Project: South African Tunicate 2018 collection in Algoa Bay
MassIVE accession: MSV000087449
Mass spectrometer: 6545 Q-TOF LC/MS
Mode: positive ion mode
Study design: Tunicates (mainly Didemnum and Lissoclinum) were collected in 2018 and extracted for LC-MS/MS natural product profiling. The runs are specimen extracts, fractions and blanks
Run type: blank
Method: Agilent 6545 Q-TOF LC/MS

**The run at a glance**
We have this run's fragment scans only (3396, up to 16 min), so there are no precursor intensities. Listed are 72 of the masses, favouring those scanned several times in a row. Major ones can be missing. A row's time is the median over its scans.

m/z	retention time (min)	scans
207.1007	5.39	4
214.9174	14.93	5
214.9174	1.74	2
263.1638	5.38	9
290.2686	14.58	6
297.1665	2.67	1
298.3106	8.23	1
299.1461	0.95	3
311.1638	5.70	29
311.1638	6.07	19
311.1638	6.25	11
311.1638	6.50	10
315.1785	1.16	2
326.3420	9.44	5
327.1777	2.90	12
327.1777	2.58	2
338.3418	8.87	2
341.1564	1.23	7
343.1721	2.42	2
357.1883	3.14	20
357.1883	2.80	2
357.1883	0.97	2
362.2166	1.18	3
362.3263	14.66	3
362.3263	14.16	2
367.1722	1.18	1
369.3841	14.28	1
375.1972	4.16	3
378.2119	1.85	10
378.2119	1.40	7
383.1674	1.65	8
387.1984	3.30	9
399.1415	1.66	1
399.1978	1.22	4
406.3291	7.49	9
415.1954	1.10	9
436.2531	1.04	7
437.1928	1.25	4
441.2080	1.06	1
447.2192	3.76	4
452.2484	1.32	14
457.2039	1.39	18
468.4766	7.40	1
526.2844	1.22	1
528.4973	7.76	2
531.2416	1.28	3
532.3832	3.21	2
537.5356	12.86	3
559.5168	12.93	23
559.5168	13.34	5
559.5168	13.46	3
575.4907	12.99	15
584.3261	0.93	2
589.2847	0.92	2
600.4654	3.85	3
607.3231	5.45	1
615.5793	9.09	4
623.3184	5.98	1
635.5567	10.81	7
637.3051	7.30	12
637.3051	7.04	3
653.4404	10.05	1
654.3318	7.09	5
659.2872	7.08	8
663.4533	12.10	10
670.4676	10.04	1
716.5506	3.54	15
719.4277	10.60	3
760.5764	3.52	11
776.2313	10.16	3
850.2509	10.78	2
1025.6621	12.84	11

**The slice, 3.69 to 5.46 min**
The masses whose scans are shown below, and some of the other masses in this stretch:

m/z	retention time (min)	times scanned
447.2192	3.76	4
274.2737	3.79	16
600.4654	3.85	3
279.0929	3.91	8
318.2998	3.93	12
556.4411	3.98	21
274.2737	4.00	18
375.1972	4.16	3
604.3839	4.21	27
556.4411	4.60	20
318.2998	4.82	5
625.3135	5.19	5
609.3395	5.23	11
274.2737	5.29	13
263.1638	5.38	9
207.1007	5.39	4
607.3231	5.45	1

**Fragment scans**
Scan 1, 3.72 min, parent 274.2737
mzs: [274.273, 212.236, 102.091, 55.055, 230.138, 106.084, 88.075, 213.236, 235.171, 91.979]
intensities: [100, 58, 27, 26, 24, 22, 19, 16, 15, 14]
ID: Ion formula probably C16H36NO2+.

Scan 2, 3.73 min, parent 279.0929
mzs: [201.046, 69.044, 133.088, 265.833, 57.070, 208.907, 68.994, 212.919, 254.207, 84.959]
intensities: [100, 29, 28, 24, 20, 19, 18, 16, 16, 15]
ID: Losses from the precursor: C6H6 to 201.046. Low-mass fragments fit 69.044 C3H5N2+, 57.070 C4H9+. No formula scored well. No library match.

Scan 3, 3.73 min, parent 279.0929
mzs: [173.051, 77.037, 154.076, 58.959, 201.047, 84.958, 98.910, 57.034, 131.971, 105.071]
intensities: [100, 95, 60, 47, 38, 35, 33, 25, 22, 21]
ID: Triphenylphosphine oxide, O=P(c1ccccc1)(c1ccccc1)c1ccccc1; C18H15OP, [M+H]+. No standard was run.

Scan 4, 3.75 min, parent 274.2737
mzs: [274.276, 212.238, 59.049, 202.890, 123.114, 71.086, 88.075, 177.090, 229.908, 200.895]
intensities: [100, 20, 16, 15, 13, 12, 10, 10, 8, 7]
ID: Composition C16H36NO2+; not identified further.

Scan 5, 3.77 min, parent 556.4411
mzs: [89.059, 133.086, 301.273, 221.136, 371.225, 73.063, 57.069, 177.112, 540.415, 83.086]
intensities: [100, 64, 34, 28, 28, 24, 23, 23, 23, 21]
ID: C28H62NO9+; most likely C28H58O9 as [M+NH4]+. No structure assigned. (p = 0.95). Class: Organooxygen compounds.
Peak assignments: 57.069: C4H9+; 83.086: C6H11+; 89.059: C4H9O2+; 133.086: C6H13O3+; 177.112: C8H17O4+; 301.273: C18H37O3+
Possible structures for C28H58O9 [M+NH4]+ (probability): Octaethylene glycol monododecyl ether, CCCCCCCCCCCCOCCOCCOCCOCCOCCOCCOCCOCCO (50%); CCCCCCOCCOCCOCCOCCOCCOCCOCCOCCOCCCCCC (4%); CCCCCCCCCCCCC(O)COCCOCCOCCOCCOCCOCCOCCO (3%); other (43%)

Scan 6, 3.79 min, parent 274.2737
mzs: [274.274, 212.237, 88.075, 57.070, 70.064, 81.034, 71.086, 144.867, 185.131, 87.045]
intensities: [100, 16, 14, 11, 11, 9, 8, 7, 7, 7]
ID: C16H36NO2+; most likely C16H35NO2 as [M+H]+. No structure assigned. (p = 0.87).
Peak assignments: 57.070: C4H9+; 70.064: C4H8N+; 71.086: C5H11+; 87.045: C4H7O2+; 88.075: C4H10NO+; 212.237: C14H30N+ loss of C2H6O2; 274.274: precursor
Possible structures (probability): Lauryldiethanolamine, CCCCCCCCCCCCN(CCO)CCO as [M+H]+ (44%); Palmitic acid, CCCCCCCCCCCCCCCC(=O)O as [M+NH4]+ (37%); other (19%)

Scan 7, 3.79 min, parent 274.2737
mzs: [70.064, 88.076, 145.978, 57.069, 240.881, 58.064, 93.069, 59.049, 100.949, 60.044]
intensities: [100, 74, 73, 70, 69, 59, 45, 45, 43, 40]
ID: Composition C16H36NO2+; not identified further.

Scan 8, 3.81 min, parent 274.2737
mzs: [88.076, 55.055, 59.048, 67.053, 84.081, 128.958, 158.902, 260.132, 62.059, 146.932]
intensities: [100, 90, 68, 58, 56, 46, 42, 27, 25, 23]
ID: Composition C16H36NO2+; not identified further. (p = 0.95).
Peak assignments: 55.055: C4H7+; 59.048: C3H7O+; 62.059: C2H8NO+; 67.053: C5H7+; 84.081: C5H10N+; 88.076: C4H10NO+

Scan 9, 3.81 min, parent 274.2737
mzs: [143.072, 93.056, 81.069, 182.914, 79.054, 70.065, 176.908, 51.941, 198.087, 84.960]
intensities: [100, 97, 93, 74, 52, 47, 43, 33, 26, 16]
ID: Ion formula probably C16H36NO2+.

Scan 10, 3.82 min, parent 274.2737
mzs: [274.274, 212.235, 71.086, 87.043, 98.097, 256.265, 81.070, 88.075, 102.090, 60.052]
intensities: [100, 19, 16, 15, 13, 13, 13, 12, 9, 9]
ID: Composition C16H36NO2+; not identified further. (p = 0.91).
Peak assignments: 71.086: C5H11+; 81.070: C6H9+; 87.043: C4H7O2+; 88.075: C4H10NO+; 98.097: C6H12N+; 102.090: C5H12NO+; 274.274: precursor

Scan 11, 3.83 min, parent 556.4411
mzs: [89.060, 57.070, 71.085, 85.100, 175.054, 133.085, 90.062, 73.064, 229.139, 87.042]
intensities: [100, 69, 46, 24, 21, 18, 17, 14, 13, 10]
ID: C28H62NO9+; most likely C28H58O9 as [M+NH4]+. No structure assigned. A better scan would help confirm this. (p = 0.93).
Peak assignments: 57.070: C4H9+; 71.085: C5H11+; 73.064: C4H9O+; 85.100: C6H13+; 89.060: C4H9O2+; 133.085: C6H13O3+
Possible structures for C28H58O9 [M+NH4]+ (probability): Octaethylene glycol monododecyl ether, CCCCCCCCCCCCOCCOCCOCCOCCOCCOCCOCCOCCO (45%); other (55%)

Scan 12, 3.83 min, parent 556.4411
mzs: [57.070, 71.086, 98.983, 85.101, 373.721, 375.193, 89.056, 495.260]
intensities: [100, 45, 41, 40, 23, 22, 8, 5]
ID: Tentatively Octaethylene glycol monododecyl ether, CCCCCCCCCCCCOCCOCCOCCOCCOCCOCCOCCOCCO or a related isomer (C28H58O9, [M+NH4]+). (p = 0.69). Class: Organooxygen compounds.
Peak assignments: 57.070: C4H9+; 71.086: C5H11+; 85.101: C6H13+

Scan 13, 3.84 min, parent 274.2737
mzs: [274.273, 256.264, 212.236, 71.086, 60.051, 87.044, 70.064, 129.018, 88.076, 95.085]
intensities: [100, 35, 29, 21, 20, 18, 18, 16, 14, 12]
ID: Composition C16H36NO2+; not identified further.

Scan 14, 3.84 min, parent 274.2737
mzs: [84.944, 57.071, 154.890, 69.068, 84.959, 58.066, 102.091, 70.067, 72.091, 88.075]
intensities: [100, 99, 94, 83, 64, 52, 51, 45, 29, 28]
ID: C16H36NO2+; most likely C16H35NO2 as [M+H]+. No structure assigned. Much of the strong signal is not assigned to this ion.

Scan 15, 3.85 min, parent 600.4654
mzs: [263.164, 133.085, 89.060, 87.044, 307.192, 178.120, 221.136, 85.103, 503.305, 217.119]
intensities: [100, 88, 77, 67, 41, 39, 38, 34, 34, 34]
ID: Tentatively Polidocanol, CCCCCCCCCCCCOCCOCCOCCOCCOCCOCCOCCOCCOCCO or a related isomer (C30H62O10, [M+NH4]+). (p = 0.62).
Peak assignments: 87.044: C4H7O2+; 89.060: C4H9O2+; 133.085: C6H13O3+; 263.164: C16H23O3+

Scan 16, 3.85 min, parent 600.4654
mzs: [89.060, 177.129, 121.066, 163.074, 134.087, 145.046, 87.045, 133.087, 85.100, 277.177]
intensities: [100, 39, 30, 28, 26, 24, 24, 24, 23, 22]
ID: Tentatively Polidocanol, CCCCCCCCCCCCOCCOCCOCCOCCOCCOCCOCCOCCOCCO or a related isomer (C30H62O10, [M+NH4]+).

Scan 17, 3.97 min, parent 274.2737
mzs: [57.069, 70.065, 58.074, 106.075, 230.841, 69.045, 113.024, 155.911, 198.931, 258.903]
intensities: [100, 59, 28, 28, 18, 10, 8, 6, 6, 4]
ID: Composition C16H36NO2+; not identified further. (p = 1.00). Class: Fatty Acyls.
Peak assignments: 57.069: C4H9+; 70.065: C4H8N+

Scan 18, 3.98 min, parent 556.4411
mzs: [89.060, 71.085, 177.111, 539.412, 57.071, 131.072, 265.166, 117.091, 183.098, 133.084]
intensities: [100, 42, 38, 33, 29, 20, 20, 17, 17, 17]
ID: C28H62NO9+; most likely C28H58O9 as [M+NH4]+. No structure assigned. (p = 1.00). Class: Organooxygen compounds.
Peak assignments: 57.071: C4H9+; 71.085: C5H11+; 89.060: C4H9O2+; 117.091: C6H13O2+; 177.111: C8H17O4+; 265.166: C15H23NO3+•; 539.412: C28H59O9+ loss of NH3
Possible structures for C28H58O9 [M+NH4]+ (probability): Octaethylene glycol monododecyl ether, CCCCCCCCCCCCOCCOCCOCCOCCOCCOCCOCCOCCO (50%); CCCCCCOCCOCCOCCOCCOCCOCCOCCOCCOCCCCCC (3%); other (47%)

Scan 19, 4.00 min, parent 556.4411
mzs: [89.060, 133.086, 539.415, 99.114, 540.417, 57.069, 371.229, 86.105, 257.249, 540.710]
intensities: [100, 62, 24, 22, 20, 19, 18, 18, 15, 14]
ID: C28H62NO9+; most likely C28H58O9 as [M+NH4]+. No structure assigned. (p = 1.00). Class: Organooxygen compounds.
Peak assignments: 57.069: C4H9+; 89.060: C4H9O2+; 133.086: C6H13O3+; 371.229: C16H35O9+; 539.415: C28H59O9+ loss of NH3
Possible structures for C28H58O9 [M+NH4]+ (probability): Octaethylene glycol monododecyl ether, CCCCCCCCCCCCOCCOCCOCCOCCOCCOCCOCCOCCO (50%); CCCCCCOCCOCCOCCOCCOCCOCCOCCOCCOCCCCCC (5%); other (45%)

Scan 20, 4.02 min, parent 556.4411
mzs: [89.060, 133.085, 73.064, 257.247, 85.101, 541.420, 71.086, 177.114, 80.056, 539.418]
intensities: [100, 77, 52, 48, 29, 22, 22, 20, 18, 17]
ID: Composition C28H62NO9+; not identified further. (p = 0.99). Class: Organooxygen compounds.
Peak assignments: 71.086: C5H11+; 85.101: C6H13+; 89.060: C4H9O2+; 133.085: C6H13O3+; 177.114: C11H15NO+•; 257.247: C16H33O2+

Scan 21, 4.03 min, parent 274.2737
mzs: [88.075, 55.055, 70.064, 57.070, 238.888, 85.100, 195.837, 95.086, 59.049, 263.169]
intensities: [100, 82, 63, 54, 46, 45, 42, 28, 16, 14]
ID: C16H36NO2+; most likely C16H35NO2 as [M+H]+. No structure assigned. (p = 0.99).
Peak assignments: 55.055: C4H7+; 57.070: C4H9+; 59.049: C3H7O+; 85.100: C6H13+; 88.075: C4H10NO+; 95.086: C7H11+
Possible structures (probability): Lauryldiethanolamine, CCCCCCCCCCCCN(CCO)CCO as [M+H]+ (47%); Palmitic acid, CCCCCCCCCCCCCCCC(=O)O as [M+NH4]+ (7%); other (46%)

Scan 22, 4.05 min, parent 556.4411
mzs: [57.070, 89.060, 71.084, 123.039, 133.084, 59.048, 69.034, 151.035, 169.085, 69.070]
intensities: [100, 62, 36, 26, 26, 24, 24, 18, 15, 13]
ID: C28H62NO9+; most likely C28H58O9 as [M+NH4]+. No structure assigned. (p = 1.00). Class: Organooxygen compounds.
Peak assignments: 57.070: C4H9+; 69.034: C4H5O+; 69.070: C5H9+; 89.060: C4H9O2+
Possible structures for C28H58O9 [M+NH4]+ (probability): Octaethylene glycol monododecyl ether, CCCCCCCCCCCCOCCOCCOCCOCCOCCOCCOCCOCCO (45%); CCCCCCCCOCCOCCOCCOCCOCCOCCOCCOCCOCCCC (5%); CCCCCCOCCOCCOCCOCCOCCOCCOCCOCCOCCCCCC (4%); other (46%)

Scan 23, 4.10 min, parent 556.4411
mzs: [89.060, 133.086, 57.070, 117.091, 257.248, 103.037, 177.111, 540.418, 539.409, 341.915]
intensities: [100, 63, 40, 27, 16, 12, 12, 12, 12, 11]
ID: C28H62NO9+; most likely C28H58O9 as [M+NH4]+. No structure assigned. (p = 0.98). Class: Organooxygen compounds.
Peak assignments: 57.070: C4H9+; 89.060: C4H9O2+; 117.091: C6H13O2+; 133.086: C6H13O3+; 177.111: C8H17O4+; 257.248: C16H33O2+
Possible structures for C28H58O9 [M+NH4]+ (probability): Octaethylene glycol monododecyl ether, CCCCCCCCCCCCOCCOCCOCCOCCOCCOCCOCCOCCO (50%); CCCCCCOCCOCCOCCOCCOCCOCCOCCOCCOCCCCCC (4%); other (46%)

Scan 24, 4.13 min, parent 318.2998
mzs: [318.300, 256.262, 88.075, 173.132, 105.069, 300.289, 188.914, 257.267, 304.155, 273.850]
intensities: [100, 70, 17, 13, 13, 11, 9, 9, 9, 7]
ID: Composition C18H40NO3+; not identified further. (p = 0.93).
Peak assignments: 88.075: C4H10NO+; 256.262: C16H34NO+ loss of C2H6O2; 300.289: C18H38NO2+ loss of H2O; 318.300: precursor

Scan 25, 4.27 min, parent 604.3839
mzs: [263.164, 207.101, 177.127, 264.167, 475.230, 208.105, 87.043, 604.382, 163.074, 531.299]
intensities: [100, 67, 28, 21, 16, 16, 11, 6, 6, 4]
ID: Likely Cc1cc(CCC(=O)OCCOCCOCCOC(=O)CCc2cc(C)c(O)c(C(C)(C)C)c2)cc(C(C)(C)C)c1O (C34H50O8, [M+NH4]+). (p = 0.74). Class: Benzene and substituted derivatives.
Peak assignments: 87.043: C4H7O2+; 163.074: C10H11O2+; 177.127: C12H17O+ (piece *Cc1cc(C)c(O)c(C(C)(C)C)c1); 207.101: C12H15O3+; 263.164: C16H23O3+ (piece *CCOC(=O)CCc1cc(C)c(O)c(C(C)(C)C)c1); 475.230: C26H35O8+; 604.382: precursor
Possible structures for C34H50O8 [M+NH4]+ (probability): Cc1cc(CCC(=O)OCCOCCOCCOC(=O)CCc2cc(C)c(O)c(C(C)(C)C)c2)cc(C(C)(C)C)c1O (74%); Cc1cc(O)c(C(C)(C)C)cc1CCC(=O)OCCOCCOCCOC(=O)CCc1cc(C(C)(C)C)c(O)cc1C (5%); other (21%)

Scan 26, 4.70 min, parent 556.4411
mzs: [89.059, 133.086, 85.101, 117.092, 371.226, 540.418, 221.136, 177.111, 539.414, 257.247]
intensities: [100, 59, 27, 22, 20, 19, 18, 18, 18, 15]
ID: C28H62NO9+; most likely C28H58O9 as [M+NH4]+. No structure assigned. (p = 1.00). Class: Organooxygen compounds.
Peak assignments: 85.101: C6H13+; 89.059: C4H9O2+; 133.086: C6H13O3+; 257.247: C16H33O2+; 371.226: C16H35O9+; 539.414: C28H59O9+ loss of NH3
Possible structures for C28H58O9 [M+NH4]+ (probability): Octaethylene glycol monododecyl ether, CCCCCCCCCCCCOCCOCCOCCOCCOCCOCCOCCOCCO (50%); other (50%)

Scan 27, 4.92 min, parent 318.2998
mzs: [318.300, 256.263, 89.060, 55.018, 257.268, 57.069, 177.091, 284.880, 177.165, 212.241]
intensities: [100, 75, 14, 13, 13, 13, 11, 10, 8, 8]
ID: Composition C18H40NO3+; not identified further. (p = 0.93).
Peak assignments: 55.018: C3H3O+; 57.069: C4H9+; 256.263: C16H34NO+ loss of C2H6O2; 318.300: precursor
Possible structures (probability): 2-hydroxyoctadecanoate, CCCCCCCCCCCCCCCCC(O)C(=O)O as [M+NH4]+ (6%); dodecyl-tris(2-hydroxyethyl)azanium, CCCCCCCCCCCC[N+](CCO)(CCO)CCO as [M]+ (5%); other (89%)

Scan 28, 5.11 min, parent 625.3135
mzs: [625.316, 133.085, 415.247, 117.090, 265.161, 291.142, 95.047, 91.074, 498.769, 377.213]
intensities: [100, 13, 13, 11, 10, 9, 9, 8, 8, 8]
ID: Ion formula probably C34H50KO8+. Another ion of the same compound would help confirm this.

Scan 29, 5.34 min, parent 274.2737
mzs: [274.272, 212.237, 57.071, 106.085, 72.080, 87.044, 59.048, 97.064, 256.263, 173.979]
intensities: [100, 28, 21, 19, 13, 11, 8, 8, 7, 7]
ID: Composition C16H36NO2+; not identified further. (p = 0.91).
Peak assignments: 57.071: C4H9+; 59.048: C3H7O+; 72.080: C4H10N+; 87.044: C4H7O2+; 97.064: C6H9O+; 212.237: C14H30N+ loss of C2H6O2; 256.263: C16H34NO+ loss of H2O; 274.272: precursor

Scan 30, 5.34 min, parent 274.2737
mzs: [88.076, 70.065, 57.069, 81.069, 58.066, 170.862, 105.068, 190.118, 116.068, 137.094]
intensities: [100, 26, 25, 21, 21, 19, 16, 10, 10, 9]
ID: Composition C16H36NO2+; not identified further. (p = 0.99).
Peak assignments: 58.066: C3H8N+; 70.065: C4H8N+; 81.069: C6H9+; 88.076: C4H10NO+

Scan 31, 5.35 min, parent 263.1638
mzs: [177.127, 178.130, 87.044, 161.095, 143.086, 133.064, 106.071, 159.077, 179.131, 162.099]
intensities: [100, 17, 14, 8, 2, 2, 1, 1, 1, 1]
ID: Composition C16H23O3+; not identified further. A better scan would help confirm this. (p = 0.96).
Peak assignments: 87.044: C4H7O2+; 161.095: C11H13O+; 177.127: C12H17O+ loss of C4H6O2

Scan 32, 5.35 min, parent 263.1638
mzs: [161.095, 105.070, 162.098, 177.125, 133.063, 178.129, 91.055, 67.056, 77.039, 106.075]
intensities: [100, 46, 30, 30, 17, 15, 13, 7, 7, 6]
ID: Composition C16H23O3+; not identified further. A better scan would help confirm this. (p = 0.96).
Peak assignments: 77.039: C6H5+; 91.055: C7H7+; 105.070: C8H9+; 161.095: C11H13O+

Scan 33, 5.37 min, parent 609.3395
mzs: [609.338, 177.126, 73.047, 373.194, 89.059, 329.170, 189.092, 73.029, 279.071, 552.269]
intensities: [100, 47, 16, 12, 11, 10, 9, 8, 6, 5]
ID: Tentatively Cc1cc(CCC(=O)OCCOCCOCCOC(=O)CCc2cc(C)c(O)c(C(C)(C)C)c2)cc(C(C)(C)C)c1O (C34H50O8, [M+Na]+). (p = 0.57).
Peak assignments: 73.029: C3H5O2+; 177.126: C10H18NaO+; 189.092: C12H13O2+; 552.269: C30H41NaO8+•; 609.338: precursor
Possible structures for C34H50O8 [M+Na]+ (probability): Cc1cc(CCC(=O)OCCOCCOCCOC(=O)CCc2cc(C)c(O)c(C(C)(C)C)c2)cc(C(C)(C)C)c1O (57%); other (43%)

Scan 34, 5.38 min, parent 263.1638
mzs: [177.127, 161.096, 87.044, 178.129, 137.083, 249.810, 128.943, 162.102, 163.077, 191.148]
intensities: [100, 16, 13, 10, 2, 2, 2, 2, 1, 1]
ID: Composition C16H23O3+; not identified further. A better scan would help confirm this. (p = 0.95).
Peak assignments: 87.044: C4H7O2+; 161.096: C11H13O+; 177.127: C12H17O+ loss of C4H6O2

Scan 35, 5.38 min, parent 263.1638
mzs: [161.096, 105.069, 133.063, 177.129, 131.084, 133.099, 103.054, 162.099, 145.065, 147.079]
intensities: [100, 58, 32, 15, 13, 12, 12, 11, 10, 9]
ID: Composition C16H23O3+; not identified further. A better scan would help confirm this. (p = 0.96).
Peak assignments: 103.054: C8H7+; 105.069: C8H9+; 145.065: C10H9O+; 161.096: C11H13O+

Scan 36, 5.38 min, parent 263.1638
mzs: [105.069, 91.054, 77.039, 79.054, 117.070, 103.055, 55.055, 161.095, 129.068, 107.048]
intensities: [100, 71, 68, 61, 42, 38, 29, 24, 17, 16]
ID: C16H23O3+; most likely C16H22O3 as [M+H]+. No structure assigned. (p = 0.83).
Peak assignments: 55.055: C4H7+; 77.039: C6H5+; 79.054: C6H7+; 91.054: C7H7+; 103.055: C8H7+; 105.069: C8H9+; 107.048: C7H7O+; 117.070: C9H9+

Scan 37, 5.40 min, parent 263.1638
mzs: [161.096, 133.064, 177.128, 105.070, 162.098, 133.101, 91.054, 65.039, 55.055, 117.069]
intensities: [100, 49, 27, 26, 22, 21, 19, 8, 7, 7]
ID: Ion formula probably C16H23O3+. (p = 0.55).
Peak assignments: 65.039: C5H5+; 91.054: C7H7+; 105.070: C8H9+; 133.064: C9H9O+; 133.101: C10H13+; 161.096: C11H13O+; 177.128: C12H17O+ loss of C4H6O2

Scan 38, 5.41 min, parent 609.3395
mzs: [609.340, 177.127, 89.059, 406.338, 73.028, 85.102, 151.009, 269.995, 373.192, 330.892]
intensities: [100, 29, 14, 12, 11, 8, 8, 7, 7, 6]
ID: Tentatively Cc1cc(CCC(=O)OCCOCCOCCOC(=O)CCc2cc(C)c(O)c(C(C)(C)C)c2)cc(C(C)(C)C)c1O (C34H50O8, [M+Na]+). (p = 0.51).
Peak assignments: 73.028: C3H5O2+; 85.102: C6H13+; 177.127: C12H17O+; 609.340: precursor
Possible structures for C34H50O8 [M+Na]+ (probability): Cc1cc(CCC(=O)OCCOCCOCCOC(=O)CCc2cc(C)c(O)c(C(C)(C)C)c2)cc(C(C)(C)C)c1O (51%); other (49%)

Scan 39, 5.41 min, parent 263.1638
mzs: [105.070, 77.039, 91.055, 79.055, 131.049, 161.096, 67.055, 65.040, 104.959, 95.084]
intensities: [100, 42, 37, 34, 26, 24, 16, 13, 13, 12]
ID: C16H23O3+; most likely C16H22O3 as [M+H]+. No structure assigned. (p = 0.82).
Peak assignments: 67.055: C5H7+; 77.039: C6H5+; 79.055: C6H7+; 91.055: C7H7+; 105.070: C8H9+; 131.049: C9H7O+; 161.096: C11H13O+

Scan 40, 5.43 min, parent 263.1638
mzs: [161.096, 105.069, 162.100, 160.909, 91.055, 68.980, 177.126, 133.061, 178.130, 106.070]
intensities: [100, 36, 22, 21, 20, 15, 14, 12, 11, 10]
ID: Composition C16H23O3+; not identified further. A better scan would help confirm this. (p = 0.95).
Peak assignments: 91.055: C7H7+; 105.069: C8H9+; 161.096: C11H13O+

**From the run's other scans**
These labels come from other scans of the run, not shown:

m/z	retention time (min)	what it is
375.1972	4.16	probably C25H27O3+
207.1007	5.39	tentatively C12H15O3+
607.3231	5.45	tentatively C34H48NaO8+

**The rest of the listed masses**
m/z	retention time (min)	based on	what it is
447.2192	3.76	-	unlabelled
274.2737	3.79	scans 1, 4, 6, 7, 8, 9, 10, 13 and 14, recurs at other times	probably C16H35NO2 [M+H]+ (perhaps background, or a peak's tail)
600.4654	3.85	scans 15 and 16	tentatively Polidocanol or an isomer, C30H62O10 [M+NH4]+, usually a lab contaminant
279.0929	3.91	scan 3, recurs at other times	likely Triphenylphosphine oxide, C18H15OP [M+H]+, usually a lab contaminant (perhaps background, or a peak's tail)
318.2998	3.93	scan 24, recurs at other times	C18H40NO3+ (perhaps background, or a peak's tail)
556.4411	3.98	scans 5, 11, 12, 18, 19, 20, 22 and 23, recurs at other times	tentatively Octaethylene glycol monododecyl ether or an isomer, C28H58O9 [M+NH4]+, usually a lab contaminant (perhaps background, or a peak's tail)
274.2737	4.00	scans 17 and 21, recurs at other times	probably C16H35NO2 [M+H]+ (perhaps background, or a peak's tail)
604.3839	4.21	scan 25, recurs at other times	likely Cc1cc(CCC(=O)OCCOCCOCCOC(=O)CCc2cc(C)c(O)c(C(C)(C)C)c2)cc(C(C)(C)C)c1O, C34H50O8 [M+NH4]+, usually a lab contaminant (perhaps background, or a peak's tail)
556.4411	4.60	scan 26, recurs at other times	probably C28H58O9 [M+NH4]+ (perhaps background, or a peak's tail)
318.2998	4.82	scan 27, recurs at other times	C18H40NO3+ (perhaps background, or a peak's tail)
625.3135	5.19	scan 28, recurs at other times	tentatively C34H50KO8+ (perhaps background, or a peak's tail)
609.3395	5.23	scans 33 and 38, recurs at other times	tentatively Cc1cc(CCC(=O)OCCOCCOCCOC(=O)CCc2cc(C)c(O)c(C(C)(C)C)c2)cc(C(C)(C)C)c1O, C34H50O8 [M+Na]+, usually a lab contaminant (perhaps background, or a peak's tail)
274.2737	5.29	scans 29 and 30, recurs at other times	C16H36NO2+ (perhaps background, or a peak's tail)
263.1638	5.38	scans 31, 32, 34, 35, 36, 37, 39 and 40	probably C16H22O3 [M+H]+